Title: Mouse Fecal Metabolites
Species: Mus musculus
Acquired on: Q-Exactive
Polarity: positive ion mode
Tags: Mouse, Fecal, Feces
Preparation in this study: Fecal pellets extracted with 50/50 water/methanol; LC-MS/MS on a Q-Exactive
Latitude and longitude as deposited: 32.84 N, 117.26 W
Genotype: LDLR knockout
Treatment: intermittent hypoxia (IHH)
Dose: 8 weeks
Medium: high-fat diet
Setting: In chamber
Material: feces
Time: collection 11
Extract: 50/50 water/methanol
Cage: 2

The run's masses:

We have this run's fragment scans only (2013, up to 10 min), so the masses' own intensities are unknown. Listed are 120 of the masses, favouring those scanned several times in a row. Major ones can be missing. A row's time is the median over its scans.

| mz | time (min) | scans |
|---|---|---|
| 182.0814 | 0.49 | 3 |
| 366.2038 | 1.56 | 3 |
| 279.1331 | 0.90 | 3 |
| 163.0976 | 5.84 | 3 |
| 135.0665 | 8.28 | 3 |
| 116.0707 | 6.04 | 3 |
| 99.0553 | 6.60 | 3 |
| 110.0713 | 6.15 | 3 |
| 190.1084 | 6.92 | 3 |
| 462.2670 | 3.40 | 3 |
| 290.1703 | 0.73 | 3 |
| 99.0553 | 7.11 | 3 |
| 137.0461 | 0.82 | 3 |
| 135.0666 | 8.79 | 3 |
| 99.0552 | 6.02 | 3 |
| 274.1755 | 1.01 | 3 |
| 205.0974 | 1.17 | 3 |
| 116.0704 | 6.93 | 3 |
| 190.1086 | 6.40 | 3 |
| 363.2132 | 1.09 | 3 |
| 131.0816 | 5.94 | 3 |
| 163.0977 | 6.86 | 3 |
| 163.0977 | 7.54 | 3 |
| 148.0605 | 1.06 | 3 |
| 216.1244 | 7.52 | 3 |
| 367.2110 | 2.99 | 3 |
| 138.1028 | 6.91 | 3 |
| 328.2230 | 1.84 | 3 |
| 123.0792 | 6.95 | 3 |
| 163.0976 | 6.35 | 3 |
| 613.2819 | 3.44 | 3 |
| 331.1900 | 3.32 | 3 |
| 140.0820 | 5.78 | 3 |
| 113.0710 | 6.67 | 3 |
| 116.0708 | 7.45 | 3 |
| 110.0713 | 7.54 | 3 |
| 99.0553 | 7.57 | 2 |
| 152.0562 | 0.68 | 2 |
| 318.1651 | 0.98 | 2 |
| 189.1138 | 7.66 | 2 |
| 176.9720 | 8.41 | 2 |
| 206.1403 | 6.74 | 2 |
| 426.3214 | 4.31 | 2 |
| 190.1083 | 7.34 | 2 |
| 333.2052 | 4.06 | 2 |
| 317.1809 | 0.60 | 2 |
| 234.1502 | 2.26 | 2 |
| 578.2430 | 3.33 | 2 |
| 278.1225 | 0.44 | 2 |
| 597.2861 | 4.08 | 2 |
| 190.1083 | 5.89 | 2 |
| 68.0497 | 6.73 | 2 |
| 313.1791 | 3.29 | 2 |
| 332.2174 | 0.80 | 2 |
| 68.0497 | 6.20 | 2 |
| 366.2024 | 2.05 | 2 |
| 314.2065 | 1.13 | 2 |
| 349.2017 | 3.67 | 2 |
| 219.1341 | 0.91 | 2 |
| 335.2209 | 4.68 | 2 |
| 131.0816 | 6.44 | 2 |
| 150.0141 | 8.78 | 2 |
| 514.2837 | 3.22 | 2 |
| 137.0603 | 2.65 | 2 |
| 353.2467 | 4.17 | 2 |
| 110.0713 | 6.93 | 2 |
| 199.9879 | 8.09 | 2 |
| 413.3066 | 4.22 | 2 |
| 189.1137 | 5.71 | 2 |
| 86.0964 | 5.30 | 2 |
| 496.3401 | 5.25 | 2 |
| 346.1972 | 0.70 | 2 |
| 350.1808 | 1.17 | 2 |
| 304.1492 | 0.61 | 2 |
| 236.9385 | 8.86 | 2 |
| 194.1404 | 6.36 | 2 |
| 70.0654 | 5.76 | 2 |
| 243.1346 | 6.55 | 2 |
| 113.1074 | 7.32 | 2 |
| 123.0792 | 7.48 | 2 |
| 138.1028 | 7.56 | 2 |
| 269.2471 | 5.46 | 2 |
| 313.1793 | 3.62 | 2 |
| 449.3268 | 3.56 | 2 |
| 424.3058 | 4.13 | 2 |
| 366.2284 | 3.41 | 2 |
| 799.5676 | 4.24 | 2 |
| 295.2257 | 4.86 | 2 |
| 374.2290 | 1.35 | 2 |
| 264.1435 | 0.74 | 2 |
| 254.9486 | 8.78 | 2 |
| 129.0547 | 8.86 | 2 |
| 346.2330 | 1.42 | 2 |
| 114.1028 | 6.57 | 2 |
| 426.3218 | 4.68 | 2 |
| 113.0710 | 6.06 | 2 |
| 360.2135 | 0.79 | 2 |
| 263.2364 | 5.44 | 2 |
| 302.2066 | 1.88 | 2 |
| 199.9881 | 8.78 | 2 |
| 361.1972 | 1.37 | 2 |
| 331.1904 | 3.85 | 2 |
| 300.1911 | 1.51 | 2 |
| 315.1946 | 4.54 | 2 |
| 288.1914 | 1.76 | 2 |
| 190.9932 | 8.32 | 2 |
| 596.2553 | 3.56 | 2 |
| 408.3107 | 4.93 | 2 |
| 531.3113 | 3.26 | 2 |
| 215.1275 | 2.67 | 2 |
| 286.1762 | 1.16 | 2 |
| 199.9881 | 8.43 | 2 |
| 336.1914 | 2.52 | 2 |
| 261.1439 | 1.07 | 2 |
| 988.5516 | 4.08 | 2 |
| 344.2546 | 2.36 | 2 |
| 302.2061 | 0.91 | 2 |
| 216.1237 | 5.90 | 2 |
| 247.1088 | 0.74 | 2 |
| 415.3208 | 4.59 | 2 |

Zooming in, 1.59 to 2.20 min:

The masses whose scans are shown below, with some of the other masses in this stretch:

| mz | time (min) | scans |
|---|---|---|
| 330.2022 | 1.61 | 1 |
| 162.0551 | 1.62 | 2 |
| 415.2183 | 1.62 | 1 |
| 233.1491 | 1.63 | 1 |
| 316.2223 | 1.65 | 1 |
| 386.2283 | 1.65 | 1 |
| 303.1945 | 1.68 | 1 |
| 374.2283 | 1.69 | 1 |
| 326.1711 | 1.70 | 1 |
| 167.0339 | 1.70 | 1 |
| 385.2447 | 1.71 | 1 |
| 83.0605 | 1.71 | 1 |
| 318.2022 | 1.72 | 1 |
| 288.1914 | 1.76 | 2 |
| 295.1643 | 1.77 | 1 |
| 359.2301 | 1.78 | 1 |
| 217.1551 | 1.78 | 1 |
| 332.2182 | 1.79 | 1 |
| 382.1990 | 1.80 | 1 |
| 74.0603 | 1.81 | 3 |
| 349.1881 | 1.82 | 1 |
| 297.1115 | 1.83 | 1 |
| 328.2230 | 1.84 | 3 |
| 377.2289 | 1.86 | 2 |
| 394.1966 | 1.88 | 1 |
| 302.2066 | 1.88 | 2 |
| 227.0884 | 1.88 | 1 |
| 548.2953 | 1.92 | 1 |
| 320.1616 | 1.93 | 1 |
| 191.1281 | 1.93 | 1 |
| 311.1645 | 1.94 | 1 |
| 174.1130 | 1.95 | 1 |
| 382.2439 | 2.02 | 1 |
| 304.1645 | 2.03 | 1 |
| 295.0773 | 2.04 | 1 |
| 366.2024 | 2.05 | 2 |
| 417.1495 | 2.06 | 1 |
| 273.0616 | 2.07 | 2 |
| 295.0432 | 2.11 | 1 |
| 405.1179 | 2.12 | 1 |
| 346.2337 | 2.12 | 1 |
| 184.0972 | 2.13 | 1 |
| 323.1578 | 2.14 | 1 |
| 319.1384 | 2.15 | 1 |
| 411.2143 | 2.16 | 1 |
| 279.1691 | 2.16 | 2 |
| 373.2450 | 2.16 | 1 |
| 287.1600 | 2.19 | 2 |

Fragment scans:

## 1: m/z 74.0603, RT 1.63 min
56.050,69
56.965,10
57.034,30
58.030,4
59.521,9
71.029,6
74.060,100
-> Likely formula C3H7NO ([M+H]+, ion C3H8NO+).
Annotated peaks:
m/z 74.060 precursor
m/z 58.030 C2H4NO+ (loss of CH4)
m/z 57.034 C3H5O+ (loss of NH3)
m/z 56.050 C3H6N+ (loss of H2O)
Ranked candidates for C3H7NO [M+H]+:
Aminoacetone, CC(=O)CN (0.27)
Propanamide, CCC(N)=O (0.04)
3-Aminopropanal, NCCC=O (0.03)
something else (0.66)

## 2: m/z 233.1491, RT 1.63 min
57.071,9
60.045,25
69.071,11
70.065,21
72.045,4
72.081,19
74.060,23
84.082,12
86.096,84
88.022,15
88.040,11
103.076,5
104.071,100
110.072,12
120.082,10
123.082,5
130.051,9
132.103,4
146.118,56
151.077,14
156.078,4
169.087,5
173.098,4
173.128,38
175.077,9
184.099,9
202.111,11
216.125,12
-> The ion is C10H21N2O4+. A better scan would help confirm this.
Annotated peaks:
m/z 173.128 C8H17N2O2+ (loss of C2H4O2)
m/z 146.118 C7H16NO2+ (loss of C3H5NO2)
m/z 123.082 C8H11O+
m/z 104.071 C4H10NO2+
m/z 103.076 C5H11O2+
m/z 88.040 C3H6NO2+
m/z 86.096 C5H12N+
m/z 84.082 C5H10N+
m/z 74.060 C3H8NO+
m/z 72.081 C4H10N+
m/z 72.045 C3H6NO+
m/z 70.065 C4H8N+
m/z 69.071 C5H9+
m/z 60.045 C2H6NO+
m/z 57.071 C4H9+

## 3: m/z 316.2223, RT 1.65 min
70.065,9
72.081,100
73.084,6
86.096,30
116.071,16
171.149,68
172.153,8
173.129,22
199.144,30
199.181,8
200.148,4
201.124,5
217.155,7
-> Likely CC(C)C(N)C(=O)NC(C(=O)NC(C(=O)O)C(C)C)C(C)C or a close isomer (C15H29N3O4, [M+H]+). Class: Polypeptides.
Annotated peaks:
m/z 217.155 C10H21N2O3+ (loss of C5H9NO)
m/z 201.124 C9H17N2O3+
m/z 199.181 C11H23N2O+
m/z 199.144 C10H19N2O2+
m/z 173.129 C8H17N2O2+
m/z 171.149 C9H19N2O+
m/z 116.071 C5H10NO2+
m/z 86.096 C5H12N+
m/z 72.081 C4H10N+
m/z 70.065 C4H8N+

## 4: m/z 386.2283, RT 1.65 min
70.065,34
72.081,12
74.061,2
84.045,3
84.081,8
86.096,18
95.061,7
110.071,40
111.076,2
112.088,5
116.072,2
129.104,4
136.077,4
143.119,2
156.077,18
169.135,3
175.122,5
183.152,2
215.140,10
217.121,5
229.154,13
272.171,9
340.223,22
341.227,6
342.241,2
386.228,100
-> Likely formula C18H31N3O6 ([M+H]+, ion C18H32N3O6+).
Annotated peaks:
m/z 386.228 precursor
m/z 342.241 C17H32N3O4+ (loss of CO2)
m/z 340.223 C17H30N3O4+ (loss of CH2O2)
m/z 229.154 C11H21N2O3+
m/z 215.140 C10H19N2O3+
m/z 156.077 C6H10N3O2+
m/z 110.071 C5H8N3+
m/z 95.061 C5H7N2+
m/z 86.096 C5H12N+
m/z 84.081 C5H10N+
m/z 84.045 C4H6NO+
m/z 74.061 C3H8NO+
m/z 72.081 C4H10N+
m/z 70.065 C4H8N+

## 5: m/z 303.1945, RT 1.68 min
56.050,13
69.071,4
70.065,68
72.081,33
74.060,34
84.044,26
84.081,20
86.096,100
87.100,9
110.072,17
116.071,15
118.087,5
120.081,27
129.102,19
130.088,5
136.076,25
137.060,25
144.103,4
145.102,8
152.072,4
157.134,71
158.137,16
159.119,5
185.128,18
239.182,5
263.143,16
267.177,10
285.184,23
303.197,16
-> Mass differences fit H2O to 285.184. Low-mass fragments fit 145.102 C11H13+, 86.096 C5H12N+, 84.081 C5H10N+, 84.044 C4H6NO+, 74.060 C3H8NO+, 72.081 C4H10N+, 70.065 C4H8N+, 56.050 C3H6N+.

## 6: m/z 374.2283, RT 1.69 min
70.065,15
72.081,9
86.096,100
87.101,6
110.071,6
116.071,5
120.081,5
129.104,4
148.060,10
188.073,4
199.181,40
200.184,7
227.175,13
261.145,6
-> Tentatively Ile-Ile-Glu, CCC(C)C(N)C(=O)NC(C(=O)NC(CCC(=O)O)C(=O)O)C(C)CC or a related isomer (C17H31N3O6, [M+H]+).
Annotated peaks:
m/z 261.145 C11H21N2O5+
m/z 227.175 C12H23N2O2+
m/z 199.181 C11H23N2O+
m/z 148.060 C5H10NO4+
m/z 120.081 C8H10N+
m/z 116.071 C5H10NO2+
m/z 110.071 C5H8N3+
m/z 86.096 C5H12N+
m/z 72.081 C4H10N+
m/z 70.065 C4H8N+
Ranked candidates for C17H31N3O6 [M+H]+:
Ile-Ile-Glu, CCC(C)C(N)C(=O)NC(C(=O)NC(CCC(=O)O)C(=O)O)C(C)CC (0.16)
Leu-Leu-Glu, CC(C)CC(N)C(=O)NC(CC(C)C)C(=O)NC(CCC(=O)O)C(=O)O (0.10)
Ile-Leu-Glu, CCC(C)C(N)C(=O)NC(CC(C)C)C(=O)NC(CCC(=O)O)C(=O)O (0.07)
Leu-Ile-Glu, CCC(C)C(NC(=O)C(N)CC(C)C)C(=O)NC(CCC(=O)O)C(=O)O (0.05)
something else (0.62)

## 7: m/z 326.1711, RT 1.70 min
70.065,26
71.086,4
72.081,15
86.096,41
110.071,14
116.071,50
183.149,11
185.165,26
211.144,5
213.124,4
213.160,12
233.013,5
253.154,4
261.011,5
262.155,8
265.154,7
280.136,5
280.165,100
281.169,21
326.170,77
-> Likely formula C15H23N3O5 ([M+H]+, ion C15H24N3O5+).
Annotated peaks:
m/z 326.170 precursor
m/z 280.165 C14H22N3O3+ (loss of CH2O2)
m/z 265.154 C14H21N2O3+ (loss of CH3NO2)
m/z 262.155 C14H20N3O2+ (loss of CH2O2 + H2O)
m/z 253.154 C13H21N2O3+ (loss of C2H3NO2)
m/z 213.160 C11H21N2O2+
m/z 213.124 C10H17N2O3+
m/z 211.144 C11H19N2O2+
m/z 185.165 C10H21N2O+
m/z 183.149 C10H19N2O+
m/z 116.071 C5H10NO2+
m/z 110.071 C5H8N3+
m/z 86.096 C5H12N+
m/z 72.081 C4H10N+
m/z 71.086 C5H11+
m/z 70.065 C4H8N+

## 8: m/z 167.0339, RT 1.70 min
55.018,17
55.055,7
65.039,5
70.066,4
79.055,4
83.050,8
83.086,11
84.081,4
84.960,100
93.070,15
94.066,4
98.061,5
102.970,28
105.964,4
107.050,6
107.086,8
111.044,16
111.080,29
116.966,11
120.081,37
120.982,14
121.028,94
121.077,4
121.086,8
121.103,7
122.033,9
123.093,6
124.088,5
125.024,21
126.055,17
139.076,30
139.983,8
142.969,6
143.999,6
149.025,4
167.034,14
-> Mass differences fit C2H2O to 125.024, CH2O2 to 121.028. Low-mass fragments fit 83.050 C5H7O+, 65.039 C5H5+, 55.055 C4H7+, 55.018 C3H3O+.

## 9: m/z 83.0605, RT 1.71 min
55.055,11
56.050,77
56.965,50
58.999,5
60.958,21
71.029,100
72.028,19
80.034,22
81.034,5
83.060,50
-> Tentative composition C4H7N2+. The call may need more than this one scan. Some main peaks are unassigned, so the spectrum may be mixed.

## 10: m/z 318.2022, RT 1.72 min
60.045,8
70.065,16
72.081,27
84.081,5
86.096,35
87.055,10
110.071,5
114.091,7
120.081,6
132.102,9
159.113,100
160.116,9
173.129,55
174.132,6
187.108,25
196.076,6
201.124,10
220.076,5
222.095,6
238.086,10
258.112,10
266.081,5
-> Likely formula C14H27N3O5 ([M+H]+, ion C14H28N3O5+). Class: Carboxylic acids and derivatives.
Annotated peaks:
m/z 201.124 C9H17N2O3+
m/z 187.108 C8H15N2O3+
m/z 173.129 C8H17N2O2+
m/z 159.113 C7H15N2O2+
m/z 132.102 C6H14NO2+
m/z 120.081 C8H10N+
m/z 114.091 C6H12NO+
m/z 110.071 C5H8N3+
m/z 87.055 C3H7N2O+
m/z 86.096 C5H12N+
m/z 84.081 C5H10N+
m/z 72.081 C4H10N+
m/z 70.065 C4H8N+
m/z 60.045 C2H6NO+
Ranked candidates for C14H27N3O5 [M+H]+:
Ser-Val-Ile, CCC(C)C(NC(=O)C(NC(=O)C(N)CO)C(C)C)C(=O)O (0.20)
Ser-Val-Leu, CC(C)CC(NC(=O)C(NC(=O)C(N)CO)C(C)C)C(=O)O (0.15)
Ser-Leu-Val, CC(C)CC(NC(=O)C(N)CO)C(=O)NC(C(=O)O)C(C)C (0.07)
something else (0.58)

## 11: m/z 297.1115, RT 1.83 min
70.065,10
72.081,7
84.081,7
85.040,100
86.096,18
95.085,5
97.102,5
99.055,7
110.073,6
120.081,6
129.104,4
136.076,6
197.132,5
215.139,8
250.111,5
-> Low-mass fragments fit 136.076 C8H10NO+, 120.081 C8H10N+, 99.055 C4H7N2O+, 95.085 C7H11+, 86.096 C5H12N+, 85.040 C3H5N2O+, 84.081 C5H10N+, 72.081 C4H10N+, 70.065 C4H8N+. Formula candidates: C10H21N2O6S+ 0.29.

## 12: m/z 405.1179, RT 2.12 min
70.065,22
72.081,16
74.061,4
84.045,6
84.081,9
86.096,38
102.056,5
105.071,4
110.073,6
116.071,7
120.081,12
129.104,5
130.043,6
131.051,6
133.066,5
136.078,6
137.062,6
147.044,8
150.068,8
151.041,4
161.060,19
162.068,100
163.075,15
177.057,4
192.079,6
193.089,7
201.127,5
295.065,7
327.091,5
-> Low-mass fragments fit 120.081 C8H10N+, 116.071 C5H10NO2+, 86.096 C5H12N+, 84.081 C5H10N+, 84.045 C4H6NO+, 72.081 C4H10N+, 70.065 C4H8N+.

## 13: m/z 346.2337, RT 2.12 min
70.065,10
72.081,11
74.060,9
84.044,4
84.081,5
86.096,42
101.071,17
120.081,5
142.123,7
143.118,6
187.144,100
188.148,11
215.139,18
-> Likely formula C16H31N3O5 ([M+H]+, ion C16H32N3O5+). Class: Polypeptides.
Annotated peaks:
m/z 215.139 C10H19N2O3+
m/z 187.144 C9H19N2O2+
m/z 143.118 C7H15N2O+
m/z 142.123 C8H16NO+
m/z 120.081 C8H10N+
m/z 101.071 C4H9N2O+
m/z 86.096 C5H12N+
m/z 84.081 C5H10N+
m/z 84.044 C4H6NO+
m/z 74.060 C3H8NO+
m/z 72.081 C4H10N+
m/z 70.065 C4H8N+
Ranked candidates for C16H31N3O5 [M+H]+:
Thr-Ile-Ile, CCC(C)C(NC(=O)C(NC(=O)C(N)C(C)O)C(C)CC)C(=O)O (0.13)
Thr-Ile-Leu, CCC(C)C(NC(=O)C(N)C(C)O)C(=O)NC(CC(C)C)C(=O)O (0.07)
Thr-Leu-Ile, CCC(C)C(NC(=O)C(CC(C)C)NC(=O)C(N)C(C)O)C(=O)O (0.05)
something else (0.75)

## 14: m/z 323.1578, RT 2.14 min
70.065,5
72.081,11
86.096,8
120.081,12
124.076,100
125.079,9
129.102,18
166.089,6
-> Tentative composition C16H23N2O5+.
Annotated peaks:
m/z 129.102 C6H13N2O+
m/z 124.076 C7H10NO+
m/z 120.081 C8H10N+
m/z 86.096 C5H12N+
m/z 72.081 C4H10N+
m/z 70.065 C4H8N+

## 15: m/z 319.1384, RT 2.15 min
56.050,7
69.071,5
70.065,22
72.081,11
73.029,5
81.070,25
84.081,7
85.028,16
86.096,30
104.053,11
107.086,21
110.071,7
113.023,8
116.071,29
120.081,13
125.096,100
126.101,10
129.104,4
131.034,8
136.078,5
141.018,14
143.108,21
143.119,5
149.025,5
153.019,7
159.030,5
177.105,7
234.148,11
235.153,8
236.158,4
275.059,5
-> Low-mass fragments fit 120.081 C8H10N+, 116.071 C5H10NO2+, 113.023 C5H5O3+, 107.086 C8H11+, 86.096 C5H12N+, 85.028 C4H5O2+, 84.081 C5H10N+, 81.070 C6H9+, 72.081 C4H10N+, 70.065 C4H8N+, 56.050 C3H6N+.

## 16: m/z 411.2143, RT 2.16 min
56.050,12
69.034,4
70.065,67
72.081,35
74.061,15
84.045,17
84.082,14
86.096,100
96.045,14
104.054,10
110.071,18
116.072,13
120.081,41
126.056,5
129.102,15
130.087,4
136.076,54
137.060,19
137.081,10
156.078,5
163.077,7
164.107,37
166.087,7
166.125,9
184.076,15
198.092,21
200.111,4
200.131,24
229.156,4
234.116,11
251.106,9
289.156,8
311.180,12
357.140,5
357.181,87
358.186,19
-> Likely formula C20H30N2O7 ([M+H]+, ion C20H31N2O7+). A better scan would help confirm this.
Annotated peaks:
m/z 357.181 C20H25N2O4+ (loss of 3 H2O)
m/z 311.180 C12H27N2O7+
m/z 289.156 C16H21N2O3+
m/z 251.106 C17H15O2+
m/z 200.131 C13H16N2+•
m/z 198.092 C13H12NO+
m/z 184.076 C12H10NO+
m/z 166.087 C9H12NO2+
m/z 164.107 C10H14NO+
m/z 137.060 C8H9O2+
m/z 136.076 C8H10NO+
m/z 130.087 C6H12NO2+
m/z 129.102 C6H13N2O+
m/z 126.056 C6H8NO2+
m/z 120.081 C8H10N+
m/z 96.045 C5H6NO+
m/z 86.096 C5H12N+
m/z 84.082 C5H10N+
m/z 84.045 C4H6NO+
m/z 74.061 C3H8NO+
m/z 72.081 C4H10N+
m/z 70.065 C4H8N+
m/z 69.034 C4H5O+
m/z 56.050 C3H6N+

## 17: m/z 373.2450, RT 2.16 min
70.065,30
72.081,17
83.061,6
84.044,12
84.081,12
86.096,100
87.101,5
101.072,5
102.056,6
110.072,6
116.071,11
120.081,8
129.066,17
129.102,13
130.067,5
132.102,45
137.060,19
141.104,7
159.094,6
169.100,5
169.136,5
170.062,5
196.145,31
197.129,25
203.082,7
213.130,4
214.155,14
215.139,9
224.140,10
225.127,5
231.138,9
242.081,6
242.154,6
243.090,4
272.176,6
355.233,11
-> Likely formula C17H32N4O5 ([M+H]+, ion C17H33N4O5+).
Annotated peaks:
m/z 355.233 C17H31N4O4+ (loss of H2O)
m/z 272.176 C16H22N3O+
m/z 242.154 C16H20NO+
m/z 231.138 C15H19O2+
m/z 224.140 C11H18N3O2+
m/z 215.139 C10H19N2O3+
m/z 214.155 C10H20N3O2+
m/z 203.082 C11H11N2O2+
m/z 197.129 C10H17N2O2+
m/z 196.145 C10H18N3O+
m/z 137.060 C8H9O2+
m/z 132.102 C6H14NO2+
m/z 129.102 C6H13N2O+
m/z 129.066 C5H9N2O2+
m/z 120.081 C8H10N+
m/z 116.071 C5H10NO2+
m/z 101.072 C4H9N2O+
m/z 86.096 C5H12N+
m/z 84.081 C5H10N+
m/z 84.044 C4H6NO+
m/z 83.061 C4H7N2+
m/z 72.081 C4H10N+
m/z 70.065 C4H8N+
Ranked candidates for C17H32N4O5 [M+H]+:
Gln-Ile-Leu, CCC(C)C(NC(=O)C(N)CCC(N)=O)C(=O)NC(CC(C)C)C(=O)O (0.08)
Gln-Leu-Ile, CCC(C)C(NC(=O)C(CC(C)C)NC(=O)C(N)CCC(N)=O)C(=O)O (0.05)
Gln-Leu-Leu, CC(C)CC(NC(=O)C(CC(C)C)NC(=O)C(N)CCC(N)=O)C(=O)O (0.05)
something else (0.82)

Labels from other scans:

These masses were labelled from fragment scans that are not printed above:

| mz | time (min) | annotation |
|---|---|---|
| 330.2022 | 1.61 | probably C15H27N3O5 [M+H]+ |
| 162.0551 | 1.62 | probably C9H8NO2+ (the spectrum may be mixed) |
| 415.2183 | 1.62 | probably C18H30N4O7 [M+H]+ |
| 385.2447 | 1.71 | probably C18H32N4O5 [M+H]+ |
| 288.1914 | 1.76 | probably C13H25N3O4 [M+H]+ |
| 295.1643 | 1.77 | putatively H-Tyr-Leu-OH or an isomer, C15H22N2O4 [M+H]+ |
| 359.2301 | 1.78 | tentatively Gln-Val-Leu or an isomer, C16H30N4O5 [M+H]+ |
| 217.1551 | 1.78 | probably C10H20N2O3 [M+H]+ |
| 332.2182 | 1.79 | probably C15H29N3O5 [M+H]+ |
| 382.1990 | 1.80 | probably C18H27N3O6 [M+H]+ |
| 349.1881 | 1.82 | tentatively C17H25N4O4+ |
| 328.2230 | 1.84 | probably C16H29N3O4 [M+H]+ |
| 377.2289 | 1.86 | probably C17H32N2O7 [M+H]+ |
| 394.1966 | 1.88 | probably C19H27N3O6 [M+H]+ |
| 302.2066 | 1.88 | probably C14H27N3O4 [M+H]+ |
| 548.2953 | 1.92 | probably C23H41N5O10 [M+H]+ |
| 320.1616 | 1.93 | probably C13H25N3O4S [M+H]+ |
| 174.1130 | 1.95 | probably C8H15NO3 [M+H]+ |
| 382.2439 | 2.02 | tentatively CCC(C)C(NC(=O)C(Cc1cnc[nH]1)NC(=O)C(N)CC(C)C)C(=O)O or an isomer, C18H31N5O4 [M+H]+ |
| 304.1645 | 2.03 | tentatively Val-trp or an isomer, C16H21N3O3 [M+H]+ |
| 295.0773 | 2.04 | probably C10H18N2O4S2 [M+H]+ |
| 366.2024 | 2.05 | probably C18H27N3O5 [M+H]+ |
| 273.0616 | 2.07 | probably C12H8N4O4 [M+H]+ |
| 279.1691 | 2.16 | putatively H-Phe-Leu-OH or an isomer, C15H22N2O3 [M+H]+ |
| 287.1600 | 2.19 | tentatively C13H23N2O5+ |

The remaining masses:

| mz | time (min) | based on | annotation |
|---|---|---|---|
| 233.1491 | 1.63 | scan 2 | probably C10H21N2O4+ |
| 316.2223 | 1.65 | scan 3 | likely CC(C)C(N)C(=O)NC(C(=O)NC(C(=O)O)C(C)C)C(C)C or an isomer, C15H29N3O4 [M+H]+ |
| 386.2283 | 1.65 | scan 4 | probably C18H31N3O6 [M+H]+ |
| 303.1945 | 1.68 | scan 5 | unknown |
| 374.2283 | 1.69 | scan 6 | tentatively Ile-Ile-Glu or an isomer, C17H31N3O6 [M+H]+ |
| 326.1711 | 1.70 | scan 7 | probably C15H23N3O5 [M+H]+ |
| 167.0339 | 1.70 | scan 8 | unknown |
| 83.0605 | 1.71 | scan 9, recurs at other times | tentatively C4H7N2+ (the spectrum may be mixed) (perhaps background, or a peak's tail) |
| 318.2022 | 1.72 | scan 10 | probably C14H27N3O5 [M+H]+ |
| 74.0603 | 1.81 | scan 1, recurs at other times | probably C3H7NO [M+H]+ (perhaps background, or a peak's tail) |
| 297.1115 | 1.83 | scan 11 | unknown |
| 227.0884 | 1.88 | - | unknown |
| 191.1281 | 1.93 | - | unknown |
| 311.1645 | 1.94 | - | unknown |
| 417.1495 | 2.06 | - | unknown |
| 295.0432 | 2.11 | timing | probably [M+Na]+ of the molecule that gives 273.0616 (C12H8N4O4) |
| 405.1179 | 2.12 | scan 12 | unknown |
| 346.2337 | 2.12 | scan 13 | probably C16H31N3O5 [M+H]+ |
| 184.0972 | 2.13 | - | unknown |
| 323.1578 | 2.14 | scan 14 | tentatively C16H23N2O5+ |
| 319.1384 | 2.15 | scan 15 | unknown |
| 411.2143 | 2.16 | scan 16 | probably C20H30N2O7 [M+H]+ |
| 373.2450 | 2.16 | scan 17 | probably C17H32N4O5 [M+H]+ |

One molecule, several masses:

- At 2.07 min, 2 masses probably come from one molecule, C12H8N4O4: 273.0616 [M+H]+ and 295.0432 [M+Na]+.